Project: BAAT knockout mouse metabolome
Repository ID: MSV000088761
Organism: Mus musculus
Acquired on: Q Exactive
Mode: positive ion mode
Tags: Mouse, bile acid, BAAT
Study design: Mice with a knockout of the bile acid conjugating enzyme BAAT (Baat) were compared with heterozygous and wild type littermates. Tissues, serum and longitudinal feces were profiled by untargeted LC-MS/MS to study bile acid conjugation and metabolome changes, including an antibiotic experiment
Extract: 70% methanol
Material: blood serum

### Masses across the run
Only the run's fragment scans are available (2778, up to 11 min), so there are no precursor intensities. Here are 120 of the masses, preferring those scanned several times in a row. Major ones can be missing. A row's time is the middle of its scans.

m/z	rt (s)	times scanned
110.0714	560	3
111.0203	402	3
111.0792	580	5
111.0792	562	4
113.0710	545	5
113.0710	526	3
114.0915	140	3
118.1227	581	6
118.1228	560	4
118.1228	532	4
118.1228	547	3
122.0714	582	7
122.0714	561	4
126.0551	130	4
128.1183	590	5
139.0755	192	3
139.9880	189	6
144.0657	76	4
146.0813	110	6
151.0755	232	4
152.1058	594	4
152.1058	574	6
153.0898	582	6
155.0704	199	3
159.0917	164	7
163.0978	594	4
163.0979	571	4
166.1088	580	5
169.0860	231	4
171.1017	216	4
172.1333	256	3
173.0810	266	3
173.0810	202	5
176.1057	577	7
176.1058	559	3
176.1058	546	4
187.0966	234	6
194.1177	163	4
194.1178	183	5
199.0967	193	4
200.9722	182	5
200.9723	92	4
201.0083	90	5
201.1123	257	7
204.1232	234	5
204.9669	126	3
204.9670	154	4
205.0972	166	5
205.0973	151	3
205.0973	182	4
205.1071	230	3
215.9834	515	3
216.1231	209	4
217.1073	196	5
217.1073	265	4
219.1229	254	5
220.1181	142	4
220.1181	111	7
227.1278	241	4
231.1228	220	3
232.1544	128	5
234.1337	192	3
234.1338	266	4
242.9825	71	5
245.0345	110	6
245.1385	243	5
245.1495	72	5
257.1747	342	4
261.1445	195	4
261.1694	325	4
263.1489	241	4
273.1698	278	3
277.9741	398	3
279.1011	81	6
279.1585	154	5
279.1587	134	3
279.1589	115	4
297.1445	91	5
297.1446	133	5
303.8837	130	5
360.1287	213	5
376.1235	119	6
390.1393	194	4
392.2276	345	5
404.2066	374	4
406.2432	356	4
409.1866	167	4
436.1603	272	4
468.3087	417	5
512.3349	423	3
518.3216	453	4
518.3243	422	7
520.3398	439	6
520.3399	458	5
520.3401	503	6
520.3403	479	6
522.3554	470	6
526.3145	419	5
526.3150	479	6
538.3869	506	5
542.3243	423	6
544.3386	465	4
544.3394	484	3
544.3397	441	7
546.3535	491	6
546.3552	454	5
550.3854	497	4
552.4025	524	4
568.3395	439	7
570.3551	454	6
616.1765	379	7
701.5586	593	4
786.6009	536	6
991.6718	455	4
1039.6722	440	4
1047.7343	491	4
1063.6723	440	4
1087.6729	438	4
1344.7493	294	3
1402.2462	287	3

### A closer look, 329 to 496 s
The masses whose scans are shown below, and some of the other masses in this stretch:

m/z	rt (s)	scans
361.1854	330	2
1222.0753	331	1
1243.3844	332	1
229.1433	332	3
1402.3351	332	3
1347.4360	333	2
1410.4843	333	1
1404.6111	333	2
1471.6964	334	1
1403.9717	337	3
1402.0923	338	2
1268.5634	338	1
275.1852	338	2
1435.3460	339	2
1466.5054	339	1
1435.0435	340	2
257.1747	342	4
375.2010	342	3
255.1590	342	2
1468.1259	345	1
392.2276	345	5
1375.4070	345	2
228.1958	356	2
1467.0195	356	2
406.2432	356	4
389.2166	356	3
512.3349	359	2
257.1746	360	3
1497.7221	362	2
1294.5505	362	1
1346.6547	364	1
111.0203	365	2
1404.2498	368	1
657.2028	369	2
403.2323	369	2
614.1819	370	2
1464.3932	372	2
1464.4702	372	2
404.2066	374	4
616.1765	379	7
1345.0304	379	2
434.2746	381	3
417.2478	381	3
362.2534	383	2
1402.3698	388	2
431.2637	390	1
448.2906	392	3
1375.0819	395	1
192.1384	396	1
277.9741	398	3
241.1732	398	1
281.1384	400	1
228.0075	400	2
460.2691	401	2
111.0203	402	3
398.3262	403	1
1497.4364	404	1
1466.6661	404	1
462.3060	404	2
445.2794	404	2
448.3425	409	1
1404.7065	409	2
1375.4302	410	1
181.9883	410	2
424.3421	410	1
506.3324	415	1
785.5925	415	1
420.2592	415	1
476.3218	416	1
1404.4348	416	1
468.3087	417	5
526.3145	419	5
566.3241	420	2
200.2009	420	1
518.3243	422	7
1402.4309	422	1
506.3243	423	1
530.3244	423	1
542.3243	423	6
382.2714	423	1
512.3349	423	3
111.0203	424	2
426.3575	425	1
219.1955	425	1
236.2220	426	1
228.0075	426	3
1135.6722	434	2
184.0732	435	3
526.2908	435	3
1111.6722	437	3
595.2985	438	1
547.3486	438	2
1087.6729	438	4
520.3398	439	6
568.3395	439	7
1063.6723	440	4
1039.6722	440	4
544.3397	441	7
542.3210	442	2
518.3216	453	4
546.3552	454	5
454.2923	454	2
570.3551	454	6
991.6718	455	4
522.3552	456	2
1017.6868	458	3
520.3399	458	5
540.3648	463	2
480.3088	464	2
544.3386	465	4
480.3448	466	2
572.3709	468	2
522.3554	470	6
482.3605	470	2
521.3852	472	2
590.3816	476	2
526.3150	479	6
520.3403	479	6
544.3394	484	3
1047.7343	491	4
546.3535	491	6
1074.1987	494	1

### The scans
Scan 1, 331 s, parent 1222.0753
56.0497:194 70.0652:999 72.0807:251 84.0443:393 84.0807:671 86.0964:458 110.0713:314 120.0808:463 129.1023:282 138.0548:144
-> Fragments with one fitting formula: 138.0548 C7H8NO2+, 129.1023 C6H13N2O+, 120.0808 C8H10N+, 110.0713 C5H8N3+, 86.0964 C5H12N+, 84.0807 C5H10N+, 84.0443 C4H6NO+, 72.0807 C4H10N+, 70.0652 C4H8N+, 56.0497 C3H6N+.

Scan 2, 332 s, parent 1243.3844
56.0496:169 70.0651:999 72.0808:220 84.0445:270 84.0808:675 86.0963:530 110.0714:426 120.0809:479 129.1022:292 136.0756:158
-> Fragments with one fitting formula: 136.0756 C8H10NO+, 129.1022 C6H13N2O+, 120.0809 C8H10N+, 110.0714 C5H8N3+, 86.0963 C5H12N+, 84.0808 C5H10N+, 84.0445 C4H6NO+, 72.0808 C4H10N+, 70.0651 C4H8N+, 56.0496 C3H6N+.

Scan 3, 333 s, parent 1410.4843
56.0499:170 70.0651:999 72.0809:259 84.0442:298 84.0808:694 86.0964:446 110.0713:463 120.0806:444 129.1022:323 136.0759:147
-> Fragments with one fitting formula: 136.0759 C8H10NO+, 129.1022 C6H13N2O+, 120.0806 C8H10N+, 110.0713 C5H8N3+, 86.0964 C5H12N+, 84.0808 C5H10N+, 84.0442 C4H6NO+, 72.0809 C4H10N+, 70.0651 C4H8N+, 56.0499 C3H6N+.

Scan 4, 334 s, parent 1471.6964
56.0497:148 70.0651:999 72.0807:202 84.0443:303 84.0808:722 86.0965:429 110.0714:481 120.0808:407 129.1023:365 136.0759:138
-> Fragments with one fitting formula: 136.0759 C8H10NO+, 129.1023 C6H13N2O+, 120.0808 C8H10N+, 110.0714 C5H8N3+, 86.0965 C5H12N+, 84.0808 C5H10N+, 84.0443 C4H6NO+, 72.0807 C4H10N+, 70.0651 C4H8N+, 56.0497 C3H6N+.

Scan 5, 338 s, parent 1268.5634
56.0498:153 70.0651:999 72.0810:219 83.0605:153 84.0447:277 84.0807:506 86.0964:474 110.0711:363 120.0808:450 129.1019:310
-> Fragments with one fitting formula: 129.1019 C6H13N2O+, 120.0808 C8H10N+, 110.0711 C5H8N3+, 86.0964 C5H12N+, 84.0807 C5H10N+, 84.0447 C4H6NO+, 83.0605 C4H7N2+, 72.0810 C4H10N+, 70.0651 C4H8N+, 56.0498 C3H6N+.

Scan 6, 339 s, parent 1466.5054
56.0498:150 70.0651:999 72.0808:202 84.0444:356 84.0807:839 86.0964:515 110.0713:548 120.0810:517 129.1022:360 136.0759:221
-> Fragments with one fitting formula: 136.0759 C8H10NO+, 129.1022 C6H13N2O+, 120.0810 C8H10N+, 110.0713 C5H8N3+, 86.0964 C5H12N+, 84.0807 C5H10N+, 84.0444 C4H6NO+, 72.0808 C4H10N+, 70.0651 C4H8N+, 56.0498 C3H6N+.

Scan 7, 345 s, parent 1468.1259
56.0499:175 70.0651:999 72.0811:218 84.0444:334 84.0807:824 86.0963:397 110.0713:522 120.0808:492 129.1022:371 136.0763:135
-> Fragments with one fitting formula: 129.1022 C6H13N2O+, 120.0808 C8H10N+, 110.0713 C5H8N3+, 86.0963 C5H12N+, 84.0807 C5H10N+, 84.0444 C4H6NO+, 72.0811 C4H10N+, 70.0651 C4H8N+, 56.0499 C3H6N+.

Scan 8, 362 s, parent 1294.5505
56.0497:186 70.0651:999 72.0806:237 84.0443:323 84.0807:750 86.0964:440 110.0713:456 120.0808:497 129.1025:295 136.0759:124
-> Fragments with one fitting formula: 136.0759 C8H10NO+, 129.1025 C6H13N2O+, 120.0808 C8H10N+, 110.0713 C5H8N3+, 86.0964 C5H12N+, 84.0807 C5H10N+, 84.0443 C4H6NO+, 72.0806 C4H10N+, 70.0651 C4H8N+, 56.0497 C3H6N+.

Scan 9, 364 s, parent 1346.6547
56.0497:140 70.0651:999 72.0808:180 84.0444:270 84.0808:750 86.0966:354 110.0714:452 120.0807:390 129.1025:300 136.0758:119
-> Fragments with one fitting formula: 136.0758 C8H10NO+, 129.1025 C6H13N2O+, 120.0807 C8H10N+, 110.0714 C5H8N3+, 86.0966 C5H12N+, 84.0808 C5H10N+, 84.0444 C4H6NO+, 72.0808 C4H10N+, 70.0651 C4H8N+, 56.0497 C3H6N+.

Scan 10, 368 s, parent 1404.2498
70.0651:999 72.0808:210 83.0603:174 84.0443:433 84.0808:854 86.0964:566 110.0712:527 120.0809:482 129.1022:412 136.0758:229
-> Fragments with one fitting formula: 136.0758 C8H10NO+, 129.1022 C6H13N2O+, 120.0809 C8H10N+, 110.0712 C5H8N3+, 86.0964 C5H12N+, 84.0808 C5H10N+, 84.0443 C4H6NO+, 83.0603 C4H7N2+, 72.0808 C4H10N+, 70.0651 C4H8N+.

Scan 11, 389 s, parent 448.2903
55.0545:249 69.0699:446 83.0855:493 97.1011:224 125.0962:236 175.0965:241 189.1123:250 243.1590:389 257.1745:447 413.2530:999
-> Likely formula C22H38O8 ([M+NH4]+, ion C22H42NO8+). Class: Fatty Acyls.
Structure candidates for C22H38O8 [M+NH4]+, most likely first:
  CC(C)(COC(=O)CCCCCCCC(=O)O)COC(=O)CCCCCCC(=O)O (in silico) (12%)
  9-[4-(8-carboxyoctanoyloxy)butoxy]-9-oxononanoic acid, O=C(O)CCCCCCCC(=O)OCCCCOC(=O)CCCCCCCC(=O)O (4%)
  none of these (84%)
Assigned peaks:
  55.0545 C4H7+
  69.0699 C5H9+
  83.0855 C6H11+
  97.1011 C7H13+
  125.0962 C8H13O+
  175.0965 C8H15O4+
  189.1123 C9H17O4+
  243.1590 C13H23O4+
  257.1745 C14H25O4+
  413.2530 C22H37O7+ loss of H2O + NH3

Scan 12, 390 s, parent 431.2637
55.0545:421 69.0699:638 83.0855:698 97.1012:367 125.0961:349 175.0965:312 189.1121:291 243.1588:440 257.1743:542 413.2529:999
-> Appears at about the same time as scan 11, and the two masses fit one molecule, C22H38O8, as [M+NH4]+ there and [M+H]+ here. That would make the ion C22H39O8+.
Structure candidates for C22H38O8 [M+H]+, most likely first:
  CC(C)(COC(=O)CCCCCCCC(=O)O)COC(=O)CCCCCCC(=O)O (in silico) (22%)
  none of these (78%)
Assigned peaks:
  55.0545 C4H7+
  69.0699 C5H9+
  83.0855 C6H11+
  97.1012 C7H13+
  125.0961 C8H13O+
  175.0965 C8H15O4+
  189.1121 C9H17O4+
  243.1588 C13H23O4+
  257.1743 C14H25O4+
  413.2529 C22H37O7+ loss of H2O

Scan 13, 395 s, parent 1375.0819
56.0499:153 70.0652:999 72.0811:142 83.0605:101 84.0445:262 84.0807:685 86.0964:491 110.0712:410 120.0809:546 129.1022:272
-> Fragments with one fitting formula: 129.1022 C6H13N2O+, 120.0809 C8H10N+, 110.0712 C5H8N3+, 86.0964 C5H12N+, 84.0807 C5H10N+, 84.0445 C4H6NO+, 83.0605 C4H7N2+, 72.0811 C4H10N+, 70.0652 C4H8N+, 56.0499 C3H6N+.

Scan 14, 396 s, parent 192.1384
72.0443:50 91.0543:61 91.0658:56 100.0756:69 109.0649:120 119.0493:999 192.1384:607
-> Ion formula C12H18NO+; adduct and structure open.
Assigned peaks:
  72.0443 C3H6NO+
  91.0543 C7H7+
  100.0756 C5H10NO+ loss of C7H8
  109.0649 C7H9O+ loss of C5H9N
  119.0493 C8H7O+ loss of C4H11N
  192.1384 C12H18NO+ precursor

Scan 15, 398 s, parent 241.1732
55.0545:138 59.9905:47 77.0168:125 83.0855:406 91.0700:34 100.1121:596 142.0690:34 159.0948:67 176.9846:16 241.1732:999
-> C13H24N2S, seen as [M+H]+. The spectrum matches N,N'-Dicyclohexylthiourea, S=C(NC1CCCCC1)NC1CCCCC1 (MSI level 2).
Assigned peaks:
  55.0545 C4H7+
  59.9905 CH2NS+
  83.0855 C6H11+ (*C1CCCCC1)
  100.1121 C6H14N+ (*NC1CCCCC1)
  142.0690 C7H12NS+ (*C(=S)NC1CCCCC1)
  159.0948 C7H15N2S+ (*NC(=S)NC1CCCCC1)
  241.1732 C13H25N2S+ precursor

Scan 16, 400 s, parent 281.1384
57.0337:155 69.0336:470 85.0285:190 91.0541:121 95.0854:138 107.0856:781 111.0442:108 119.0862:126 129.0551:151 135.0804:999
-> Ion formula C15H21O5+; adduct and structure open.
Structure candidates for C15H22O6 [M+H-H2O]+, most likely first:
  Cc1ccc(C2OC(CO)C(O)C(C(O)CO)O2)cc1C (27%)
  Cc1ccc(C2OCC(O)C(C(O)C(O)CO)O2)cc1C (9%)
  Cc1ccc(C2OCC(O)C(C(O)C(O)CO)O2)c(C)c1 (7%)
  none of these (57%)
Assigned peaks:
  57.0337 C3H5O+
  69.0336 C4H5O+
  85.0285 C4H5O2+
  91.0541 C7H7+
  95.0854 C7H11+
  107.0856 C8H11+
  111.0442 C6H7O2+
  119.0862 C9H11+
  129.0551 C6H9O3+
  135.0804 C9H11O+

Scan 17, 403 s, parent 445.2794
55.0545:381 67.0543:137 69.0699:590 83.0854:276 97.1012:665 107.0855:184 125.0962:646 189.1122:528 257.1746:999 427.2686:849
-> Likely formula C23H40O8 ([M+H]+, ion C23H41O8+).
Structure candidates for C23H40O8 [M+H]+, most likely first:
  CC(C)(COC(=O)CCCCCCCC(=O)O)COC(=O)CCCCCCCC(=O)O (in silico) (14%)
  none of these (86%)
Assigned peaks:
  55.0545 C4H7+
  67.0543 C5H7+
  69.0699 C5H9+
  83.0854 C6H11+
  97.1012 C7H13+
  107.0855 C8H11+
  125.0962 C8H13O+
  189.1122 C9H17O4+
  257.1746 C14H25O4+
  427.2686 C23H39O7+ loss of H2O

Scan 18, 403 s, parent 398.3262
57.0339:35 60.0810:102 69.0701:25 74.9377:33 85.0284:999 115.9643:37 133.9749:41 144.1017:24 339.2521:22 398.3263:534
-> Fragments are those of a acylcarnitine. Mass fits CAR 16:1, C23H43NO4, as [M+H]+. The chain is known only by its carbons and double bonds.
Assigned peaks:
  60.0810 C3H10N+
  85.0284 C4H5O2+
  398.3263 C23H44NO4+ precursor

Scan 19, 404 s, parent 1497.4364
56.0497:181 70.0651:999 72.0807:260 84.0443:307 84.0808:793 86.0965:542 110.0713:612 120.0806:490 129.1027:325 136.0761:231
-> Fragments with one fitting formula: 136.0761 C8H10NO+, 129.1027 C6H13N2O+, 120.0806 C8H10N+, 110.0713 C5H8N3+, 86.0965 C5H12N+, 84.0808 C5H10N+, 84.0443 C4H6NO+, 72.0807 C4H10N+, 70.0651 C4H8N+, 56.0497 C3H6N+.

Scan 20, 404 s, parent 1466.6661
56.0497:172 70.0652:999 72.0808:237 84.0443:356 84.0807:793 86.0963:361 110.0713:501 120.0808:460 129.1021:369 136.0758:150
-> Fragments with one fitting formula: 136.0758 C8H10NO+, 129.1021 C6H13N2O+, 120.0808 C8H10N+, 110.0713 C5H8N3+, 86.0963 C5H12N+, 84.0807 C5H10N+, 84.0443 C4H6NO+, 72.0808 C4H10N+, 70.0652 C4H8N+, 56.0497 C3H6N+.

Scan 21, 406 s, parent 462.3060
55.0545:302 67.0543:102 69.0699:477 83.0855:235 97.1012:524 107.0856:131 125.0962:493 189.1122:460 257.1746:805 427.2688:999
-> Appears at about the same time as scan 17, and together they fit one molecule, C23H40O8, as [M+H]+ there and [M+NH4]+ here. The ion is then C23H44NO8+.
Structure candidates for C23H40O8 [M+NH4]+, most likely first:
  CC(C)(COC(=O)CCCCCCCC(=O)O)COC(=O)CCCCCCCC(=O)O (in silico) (13%)
  O=C(O)CCCCCCCC(=O)OCCCCCOC(=O)CCCCCCCC(=O)O (in silico) (3%)
  none of these (84%)
Assigned peaks:
  55.0545 C4H7+
  67.0543 C5H7+
  69.0699 C5H9+
  83.0855 C6H11+
  97.1012 C7H13+
  107.0856 C8H11+
  125.0962 C8H13O+
  189.1122 C9H17O4+
  257.1746 C14H25O4+
  427.2688 C23H39O7+ loss of H2O + NH3

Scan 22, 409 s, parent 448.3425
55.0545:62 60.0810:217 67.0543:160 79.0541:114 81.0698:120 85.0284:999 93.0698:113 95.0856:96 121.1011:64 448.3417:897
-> CAR 20:4, C27H45NO4, [M+H]+ (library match). Double-bond position and branching are not determined.
Assigned peaks:
  55.0545 C4H7+
  60.0810 C3H10N+
  67.0543 C5H7+
  79.0541 C6H7+
  81.0698 C6H9+
  85.0284 C4H5O2+
  93.0698 C7H9+
  95.0856 C7H11+
  121.1011 C9H13+
  448.3417 C27H46NO4+ precursor

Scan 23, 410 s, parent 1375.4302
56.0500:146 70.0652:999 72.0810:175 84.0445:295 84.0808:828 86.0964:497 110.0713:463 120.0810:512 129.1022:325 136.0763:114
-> Fragments with one fitting formula: 129.1022 C6H13N2O+, 120.0810 C8H10N+, 110.0713 C5H8N3+, 86.0964 C5H12N+, 84.0808 C5H10N+, 84.0445 C4H6NO+, 72.0810 C4H10N+, 70.0652 C4H8N+, 56.0500 C3H6N+.

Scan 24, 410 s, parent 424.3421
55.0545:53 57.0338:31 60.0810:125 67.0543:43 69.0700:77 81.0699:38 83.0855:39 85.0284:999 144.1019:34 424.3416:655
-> Ion formula C25H46NO4+; adduct and structure open.
Assigned peaks:
  55.0545 C4H7+
  60.0810 C3H10N+
  67.0543 C5H7+
  69.0700 C5H9+
  85.0284 C4H5O2+
  424.3416 C25H46NO4+ precursor

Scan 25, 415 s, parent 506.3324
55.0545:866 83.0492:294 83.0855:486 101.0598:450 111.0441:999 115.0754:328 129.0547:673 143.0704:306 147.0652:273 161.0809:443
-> Likely formula C25H44O9 ([M+NH4]+, ion C25H48NO9+).
Structure candidates for C25H44O9 [M+NH4]+, most likely first:
  COC(=O)CCCCC(=O)OCCCCCCOC(=O)CCCCC(=O)OCCCCCCO (in silico) (15%)
  none of these (85%)
Assigned peaks:
  55.0545 C4H7+
  83.0492 C5H7O+
  83.0855 C6H11+
  101.0598 C5H9O2+
  111.0441 C6H7O2+
  115.0754 C6H11O2+
  129.0547 C6H9O3+
  143.0704 C7H11O3+
  147.0652 C6H11O4+
  161.0809 C7H13O4+

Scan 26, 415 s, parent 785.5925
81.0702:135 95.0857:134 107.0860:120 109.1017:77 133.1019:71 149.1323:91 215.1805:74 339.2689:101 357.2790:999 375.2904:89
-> Ion formula C48H81O8+; adduct and structure open.
Assigned peaks:
  81.0702 C6H9+
  95.0857 C7H11+
  107.0860 C8H11+
  109.1017 C8H13+
  133.1019 C10H13+
  149.1323 C11H17+
  339.2689 C24H35O+
  357.2790 C24H37O2+
  375.2904 C24H39O3+

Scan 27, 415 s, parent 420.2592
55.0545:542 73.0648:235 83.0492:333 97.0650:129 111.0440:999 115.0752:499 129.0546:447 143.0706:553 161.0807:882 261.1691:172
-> Likely formula C20H34O8 ([M+NH4]+, ion C20H38NO8+).
Structure candidates for C20H34O8 [M+NH4]+, most likely first:
  COC(=O)CCCCC(=O)OCCCCCCOC(=O)CCCCC(=O)OC (in silico) (7%)
  O=C(O)CCCCCC(=O)OCCCCCCOC(=O)CCCCCC(=O)O (in silico) (6%)
  none of these (87%)
Assigned peaks:
  55.0545 C4H7+
  73.0648 C4H9O+
  83.0492 C5H7O+
  97.0650 C6H9O+
  111.0440 C6H7O2+
  115.0752 C6H11O2+
  129.0546 C6H9O3+
  143.0706 C7H11O3+
  161.0807 C7H13O4+
  261.1691 C13H25O5+

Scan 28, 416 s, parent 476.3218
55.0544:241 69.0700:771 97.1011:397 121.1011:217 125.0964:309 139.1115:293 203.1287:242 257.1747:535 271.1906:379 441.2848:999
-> Likely formula C24H42O8 ([M+NH4]+, ion C24H46NO8+). Class: Fatty Acyls.
Structure candidates for C24H42O8 [M+NH4]+, most likely first:
  CC(C)(COC(=O)CCCCCCCCC(=O)O)COC(=O)CCCCCCCC(=O)O (in silico) (17%)
  10-[4-(9-carboxynonanoyloxy)butoxy]-10-oxodecanoic acid, O=C(O)CCCCCCCCC(=O)OCCCCOC(=O)CCCCCCCCC(=O)O (4%)
  none of these (79%)
Assigned peaks:
  55.0544 C4H7+
  69.0700 C5H9+
  97.1011 C7H13+
  121.1011 C9H13+
  125.0964 C8H13O+
  139.1115 C9H15O+
  203.1287 C10H19O4+
  257.1747 C14H25O4+
  271.1906 C15H27O4+
  441.2848 C24H41O7+ loss of H2O + NH3

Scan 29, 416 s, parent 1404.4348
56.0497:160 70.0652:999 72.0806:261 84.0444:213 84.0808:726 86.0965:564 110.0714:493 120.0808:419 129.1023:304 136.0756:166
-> Fragments with one fitting formula: 136.0756 C8H10NO+, 129.1023 C6H13N2O+, 120.0808 C8H10N+, 110.0714 C5H8N3+, 86.0965 C5H12N+, 84.0808 C5H10N+, 84.0444 C4H6NO+, 72.0806 C4H10N+, 70.0652 C4H8N+, 56.0497 C3H6N+.

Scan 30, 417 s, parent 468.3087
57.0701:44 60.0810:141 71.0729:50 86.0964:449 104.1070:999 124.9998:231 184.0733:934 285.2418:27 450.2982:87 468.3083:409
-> [M+H]+ of LPC 14:0, C22H46NO7P (rule-based lipid annotation). The spectrum gives chain length, not branching or attachment site.
Assigned peaks:
  57.0701 C4H9+
  60.0810 C3H10N+
  86.0964 C5H12N+
  104.1070 C5H14NO+
  124.9998 C2H6O4P+
  184.0733 C5H15NO4P+
  450.2982 C22H45NO6P+ loss of H2O
  468.3083 C22H47NO7P+ precursor

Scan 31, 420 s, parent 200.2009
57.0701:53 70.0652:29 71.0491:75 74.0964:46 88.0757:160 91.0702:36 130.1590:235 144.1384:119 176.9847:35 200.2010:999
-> Likely formula C12H25NO ([M+H]+, ion C12H26NO+).
Structure candidates for C12H25NO [M+H]+, most likely first:
  N,N-dibutylbutanamide, CCCCN(CCCC)C(=O)CCC (48%)
  none of these (52%)
Assigned peaks:
  57.0701 C4H9+
  70.0652 C4H8N+
  71.0491 C4H7O+
  74.0964 C4H12N+
  88.0757 C4H10NO+
  130.1590 C8H20N+ loss of C4H6O
  144.1384 C8H18NO+ loss of C4H8
  200.2010 C12H26NO+ precursor

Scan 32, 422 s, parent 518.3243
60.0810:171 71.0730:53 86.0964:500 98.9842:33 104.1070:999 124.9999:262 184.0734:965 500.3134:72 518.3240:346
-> [M+H]+ of LPC 18:3, C26H48NO7P (rule-based lipid annotation).
Assigned peaks:
  60.0810 C3H10N+
  86.0964 C5H12N+
  104.1070 C5H14NO+
  124.9999 C2H6O4P+
  184.0734 C5H15NO4P+
  500.3134 C26H47NO6P+ loss of H2O
  518.3240 C26H49NO7P+ precursor

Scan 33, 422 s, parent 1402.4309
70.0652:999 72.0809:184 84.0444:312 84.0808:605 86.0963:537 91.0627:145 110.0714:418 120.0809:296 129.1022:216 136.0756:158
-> Fragments with one fitting formula: 136.0756 C8H10NO+, 129.1022 C6H13N2O+, 120.0809 C8H10N+, 110.0714 C5H8N3+, 86.0963 C5H12N+, 84.0808 C5H10N+, 84.0444 C4H6NO+, 72.0809 C4H10N+, 70.0652 C4H8N+.

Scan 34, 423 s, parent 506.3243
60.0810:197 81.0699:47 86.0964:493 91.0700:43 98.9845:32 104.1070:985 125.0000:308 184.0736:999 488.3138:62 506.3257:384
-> lysophosphatidylcholine; LPC 17:2; C25H48NO7P; [M+H]+.
Assigned peaks:
  60.0810 C3H10N+
  81.0699 C6H9+
  86.0964 C5H12N+
  104.1070 C5H14NO+
  125.0000 C2H6O4P+
  184.0736 C5H15NO4P+
  488.3138 C25H47NO6P+ loss of H2O
  506.3257 C25H49NO7P+ precursor

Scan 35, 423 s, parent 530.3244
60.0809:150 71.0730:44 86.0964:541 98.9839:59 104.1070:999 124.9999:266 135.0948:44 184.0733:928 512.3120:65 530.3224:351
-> lysophosphatidylcholine; LPC 19:4; C27H48NO7P; [M+H]+.
Assigned peaks:
  60.0809 C3H10N+
  86.0964 C5H12N+
  98.9839 H4O4P+
  104.1070 C5H14NO+
  124.9999 C2H6O4P+
  184.0733 C5H15NO4P+
  512.3120 C27H47NO6P+ loss of H2O
  530.3224 C27H49NO7P+ precursor

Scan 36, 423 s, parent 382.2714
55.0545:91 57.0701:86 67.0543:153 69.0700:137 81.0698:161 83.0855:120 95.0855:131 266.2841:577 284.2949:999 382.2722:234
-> [M+H]+ of C18H40NO5P. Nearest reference: SPBP 18:0;O2; the fit is partial. The places of the oxygens and of any double bond are not determined.
Assigned peaks:
  81.0698 C6H9+
  95.0855 C7H11+
  284.2949 C18H38NO+ loss of H3PO4
  382.2722 C18H41NO5P+ precursor

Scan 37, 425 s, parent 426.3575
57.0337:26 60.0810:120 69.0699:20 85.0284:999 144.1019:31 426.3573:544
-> Ion formula C25H48NO4+; adduct and structure open.
Assigned peaks:
  60.0810 C3H10N+
  85.0284 C4H5O2+
  426.3573 C25H48NO4+ precursor

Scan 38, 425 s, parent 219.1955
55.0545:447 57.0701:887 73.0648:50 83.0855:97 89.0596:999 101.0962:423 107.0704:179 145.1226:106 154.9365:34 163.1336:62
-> Ion formula C12H27O3+; adduct and structure open.
Assigned peaks:
  55.0545 C4H7+
  57.0701 C4H9+
  73.0648 C4H9O+
  83.0855 C6H11+
  101.0962 C6H13O+
  107.0704 C4H11O3+
  145.1226 C8H17O2+ loss of C4H10O
  163.1336 C8H19O3+ loss of C4H8

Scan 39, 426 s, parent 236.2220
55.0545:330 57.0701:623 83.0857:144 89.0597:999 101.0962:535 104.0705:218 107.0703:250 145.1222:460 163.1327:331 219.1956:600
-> Ion formula C12H30NO3+; adduct and structure open.
Assigned peaks:
  55.0545 C4H7+
  57.0701 C4H9+
  83.0857 C6H11+
  101.0962 C6H13O+
  107.0703 C4H11O3+
  163.1327 C8H19O3+ loss of C4H11N
  219.1956 C12H27O3+ loss of NH3

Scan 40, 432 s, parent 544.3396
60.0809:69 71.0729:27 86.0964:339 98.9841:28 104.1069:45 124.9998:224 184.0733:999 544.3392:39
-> Lipid: LPC 20:4 (C28H50NO7P, [M+H]+). The chain is known only by its carbons and double bonds.
Assigned peaks:
  60.0809 C3H10N+
  86.0964 C5H12N+
  104.1069 C5H14NO+
  124.9998 C2H6O4P+
  184.0733 C5H15NO4P+
  544.3392 C28H51NO7P+ precursor

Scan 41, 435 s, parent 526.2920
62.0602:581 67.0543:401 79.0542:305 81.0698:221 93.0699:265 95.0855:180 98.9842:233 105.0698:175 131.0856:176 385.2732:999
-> [M+H]+ of LPE 22:6, C27H44NO7P (rule-based lipid annotation).
Assigned peaks:
  62.0602 C2H8NO+
  67.0543 C5H7+
  79.0542 C6H7+
  81.0698 C6H9+
  93.0699 C7H9+
  95.0855 C7H11+
  98.9842 H4O4P+
  105.0698 C8H9+
  131.0856 C10H11+
  385.2732 C25H37O3+

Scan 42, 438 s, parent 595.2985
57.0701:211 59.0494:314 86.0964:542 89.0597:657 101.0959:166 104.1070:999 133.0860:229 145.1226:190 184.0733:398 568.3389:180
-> Fragments with one fitting formula: 145.1226 C8H17O2+, 133.0860 C6H13O3+, 104.1070 C5H14NO+, 101.0959 C6H13O+, 89.0597 C4H9O2+, 86.0964 C5H12N+, 59.0494 C3H7O+, 57.0701 C4H9+. Candidate ion formulas, none certain: C31H44N2NaO8+, score 0.09.

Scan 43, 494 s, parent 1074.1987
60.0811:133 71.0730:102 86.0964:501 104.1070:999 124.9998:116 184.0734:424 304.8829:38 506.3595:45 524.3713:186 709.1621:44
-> Fragments with one fitting formula: 104.1070 C5H14NO+, 86.0964 C5H12N+, 60.0811 C3H10N+.

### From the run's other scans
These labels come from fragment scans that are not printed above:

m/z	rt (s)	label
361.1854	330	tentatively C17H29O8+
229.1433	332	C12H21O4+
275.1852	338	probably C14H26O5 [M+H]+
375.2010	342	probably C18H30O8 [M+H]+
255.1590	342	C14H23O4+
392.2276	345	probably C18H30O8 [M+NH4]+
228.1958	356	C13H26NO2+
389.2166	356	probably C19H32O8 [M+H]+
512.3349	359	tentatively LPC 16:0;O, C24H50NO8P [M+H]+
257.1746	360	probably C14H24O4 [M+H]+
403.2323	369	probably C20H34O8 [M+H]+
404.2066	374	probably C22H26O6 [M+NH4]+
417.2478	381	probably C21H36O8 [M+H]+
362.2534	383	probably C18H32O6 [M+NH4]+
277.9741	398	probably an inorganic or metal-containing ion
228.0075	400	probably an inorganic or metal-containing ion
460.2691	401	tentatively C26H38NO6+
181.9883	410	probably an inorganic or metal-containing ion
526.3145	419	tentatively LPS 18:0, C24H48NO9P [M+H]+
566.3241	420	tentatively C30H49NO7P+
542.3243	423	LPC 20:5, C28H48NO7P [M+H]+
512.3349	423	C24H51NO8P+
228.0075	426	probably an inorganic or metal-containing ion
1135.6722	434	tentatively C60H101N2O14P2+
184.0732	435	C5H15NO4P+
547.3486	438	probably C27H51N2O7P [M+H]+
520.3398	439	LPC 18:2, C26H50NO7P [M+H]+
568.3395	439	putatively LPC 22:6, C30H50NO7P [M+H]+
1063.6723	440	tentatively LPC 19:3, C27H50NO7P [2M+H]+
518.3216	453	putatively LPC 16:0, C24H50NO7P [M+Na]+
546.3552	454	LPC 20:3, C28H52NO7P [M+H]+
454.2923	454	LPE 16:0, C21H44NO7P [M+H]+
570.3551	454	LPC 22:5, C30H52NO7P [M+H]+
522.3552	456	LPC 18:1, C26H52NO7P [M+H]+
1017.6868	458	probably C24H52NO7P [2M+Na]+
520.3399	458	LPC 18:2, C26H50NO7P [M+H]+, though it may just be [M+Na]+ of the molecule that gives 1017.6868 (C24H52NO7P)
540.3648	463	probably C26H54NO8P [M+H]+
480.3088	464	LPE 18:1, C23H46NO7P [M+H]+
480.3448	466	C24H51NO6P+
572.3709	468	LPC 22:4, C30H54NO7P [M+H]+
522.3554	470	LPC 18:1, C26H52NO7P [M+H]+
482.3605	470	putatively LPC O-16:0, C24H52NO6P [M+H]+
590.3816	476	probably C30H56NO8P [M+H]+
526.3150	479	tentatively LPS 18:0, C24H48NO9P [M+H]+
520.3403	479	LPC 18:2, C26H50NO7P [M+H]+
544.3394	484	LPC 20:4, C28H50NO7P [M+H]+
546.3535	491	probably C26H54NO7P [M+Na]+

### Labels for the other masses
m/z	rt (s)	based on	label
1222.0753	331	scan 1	unassigned
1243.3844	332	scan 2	unassigned
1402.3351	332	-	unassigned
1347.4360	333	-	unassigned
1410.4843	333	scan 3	unassigned
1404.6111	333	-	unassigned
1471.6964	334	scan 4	unassigned
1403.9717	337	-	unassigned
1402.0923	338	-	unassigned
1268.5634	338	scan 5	unassigned
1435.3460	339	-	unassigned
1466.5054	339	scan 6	unassigned
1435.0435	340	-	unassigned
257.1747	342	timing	probably [M+H-H2O]+ of the molecule that gives 275.1852 (C14H26O5)
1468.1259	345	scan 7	unassigned
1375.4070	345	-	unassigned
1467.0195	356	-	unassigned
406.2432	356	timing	probably [M+NH4]+ of the molecule that gives 389.2166 (C19H32O8)
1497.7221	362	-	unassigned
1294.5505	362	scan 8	unassigned
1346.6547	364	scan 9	unassigned
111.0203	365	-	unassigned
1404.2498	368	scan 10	unassigned
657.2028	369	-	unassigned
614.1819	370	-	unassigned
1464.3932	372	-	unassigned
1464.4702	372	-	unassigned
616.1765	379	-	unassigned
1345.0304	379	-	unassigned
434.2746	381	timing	probably [M+NH4]+ of the molecule that gives 417.2478 (C21H36O8)
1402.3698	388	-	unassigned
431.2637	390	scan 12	probably C22H38O8 [M+H]+
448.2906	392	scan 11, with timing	probably [M+NH4]+ of the molecule that gives 431.2637 (C22H38O8)
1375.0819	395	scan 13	unassigned
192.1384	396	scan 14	C12H18NO+
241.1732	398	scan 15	putatively N,N'-Dicyclohexylthiourea, C13H24N2S [M+H]+, usually a lab contaminant
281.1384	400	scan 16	C15H21O5+
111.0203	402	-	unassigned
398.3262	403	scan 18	CAR 16:1, C23H43NO4 [M+H]+
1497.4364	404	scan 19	unassigned
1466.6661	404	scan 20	unassigned
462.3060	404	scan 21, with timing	probably [M+NH4]+ of the molecule that gives 445.2794 (C23H40O8)
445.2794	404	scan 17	probably C23H40O8 [M+H]+
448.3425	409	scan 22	putatively CAR 20:4, C27H45NO4 [M+H]+
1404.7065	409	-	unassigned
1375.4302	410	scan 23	unassigned
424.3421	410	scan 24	C25H46NO4+
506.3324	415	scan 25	probably C25H44O9 [M+NH4]+
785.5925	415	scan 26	C48H81O8+
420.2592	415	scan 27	probably C20H34O8 [M+NH4]+
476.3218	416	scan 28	probably C24H42O8 [M+NH4]+
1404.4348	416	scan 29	unassigned
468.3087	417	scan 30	LPC 14:0, C22H46NO7P [M+H]+
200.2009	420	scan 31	probably C12H25NO [M+H]+
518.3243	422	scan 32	LPC 18:3, C26H48NO7P [M+H]+
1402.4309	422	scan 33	unassigned
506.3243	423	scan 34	LPC 17:2, C25H48NO7P [M+H]+
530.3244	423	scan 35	LPC 19:4, C27H48NO7P [M+H]+
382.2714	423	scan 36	tentatively SPBP 18:0;O2 or an isomer, C18H40NO5P [M+H]+
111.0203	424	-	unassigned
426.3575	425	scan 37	C25H48NO4+
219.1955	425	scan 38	C12H27O3+
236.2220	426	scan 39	C12H30NO3+
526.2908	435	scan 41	LPE 22:6, C27H44NO7P [M+H]+
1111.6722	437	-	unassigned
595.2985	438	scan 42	unassigned
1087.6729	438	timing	probably [2M+H]+ of the molecule that gives 544.3397 (LPC 20:4)
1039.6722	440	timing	probably [2M+H]+ of the molecule that gives 520.3398 (LPC 18:2)
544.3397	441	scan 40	LPC 20:4, C28H50NO7P [M+H]+
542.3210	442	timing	probably [M+Na]+ of the molecule that gives 520.3398 (LPC 18:2)
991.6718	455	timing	probably [2M+H]+ of the molecule that gives 518.3216 (putatively LPC 16:0)
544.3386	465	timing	probably [M+Na]+ of the molecule that gives 522.3554 (LPC 18:1)
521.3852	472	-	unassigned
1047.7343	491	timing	probably [2M+H]+ of the molecule that gives 546.3535 (C26H54NO7P)
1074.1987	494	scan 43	unassigned

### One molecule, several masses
- At 338 s, 2 masses probably come from one molecule, C14H26O5: 275.1852 [M+H]+ and 257.1747 [M+H-H2O]+.
- At 356 s, 2 masses probably come from one molecule, C19H32O8: 389.2166 [M+H]+ and 406.2432 [M+NH4]+.
- At 381 s, 2 masses probably come from one molecule, C21H36O8: 417.2478 [M+H]+ and 434.2746 [M+NH4]+.
- At 390 s, 2 masses probably come from one molecule, C22H38O8: 431.2637 [M+H]+ and 448.2906 [M+NH4]+.
- At 404 s, 2 masses probably come from one molecule, C23H40O8: 445.2794 [M+H]+ and 462.3060 [M+NH4]+.
- At 439 s, 3 masses probably come from one molecule, LPC 18:2 (C26H50NO7P): 520.3398 [M+H]+, 542.3210 [M+Na]+ and 1039.6722 [2M+H]+.
- At 441 s, 2 masses probably come from one molecule, LPC 20:4 (C28H50NO7P): 544.3397 [M+H]+ and 1087.6729 [2M+H]+.
- At 453 s, 2 masses probably come from one molecule, putatively LPC 16:0 (C24H50NO7P): 518.3216 [M+Na]+ and 991.6718 [2M+H]+.
- At 470 s, 2 masses probably come from one molecule, LPC 18:1 (C26H52NO7P): 522.3554 [M+H]+ and 544.3386 [M+Na]+.
- At 491 s, 2 masses probably come from one molecule, C26H54NO7P: 546.3535 [M+Na]+ and 1047.7343 [2M+H]+.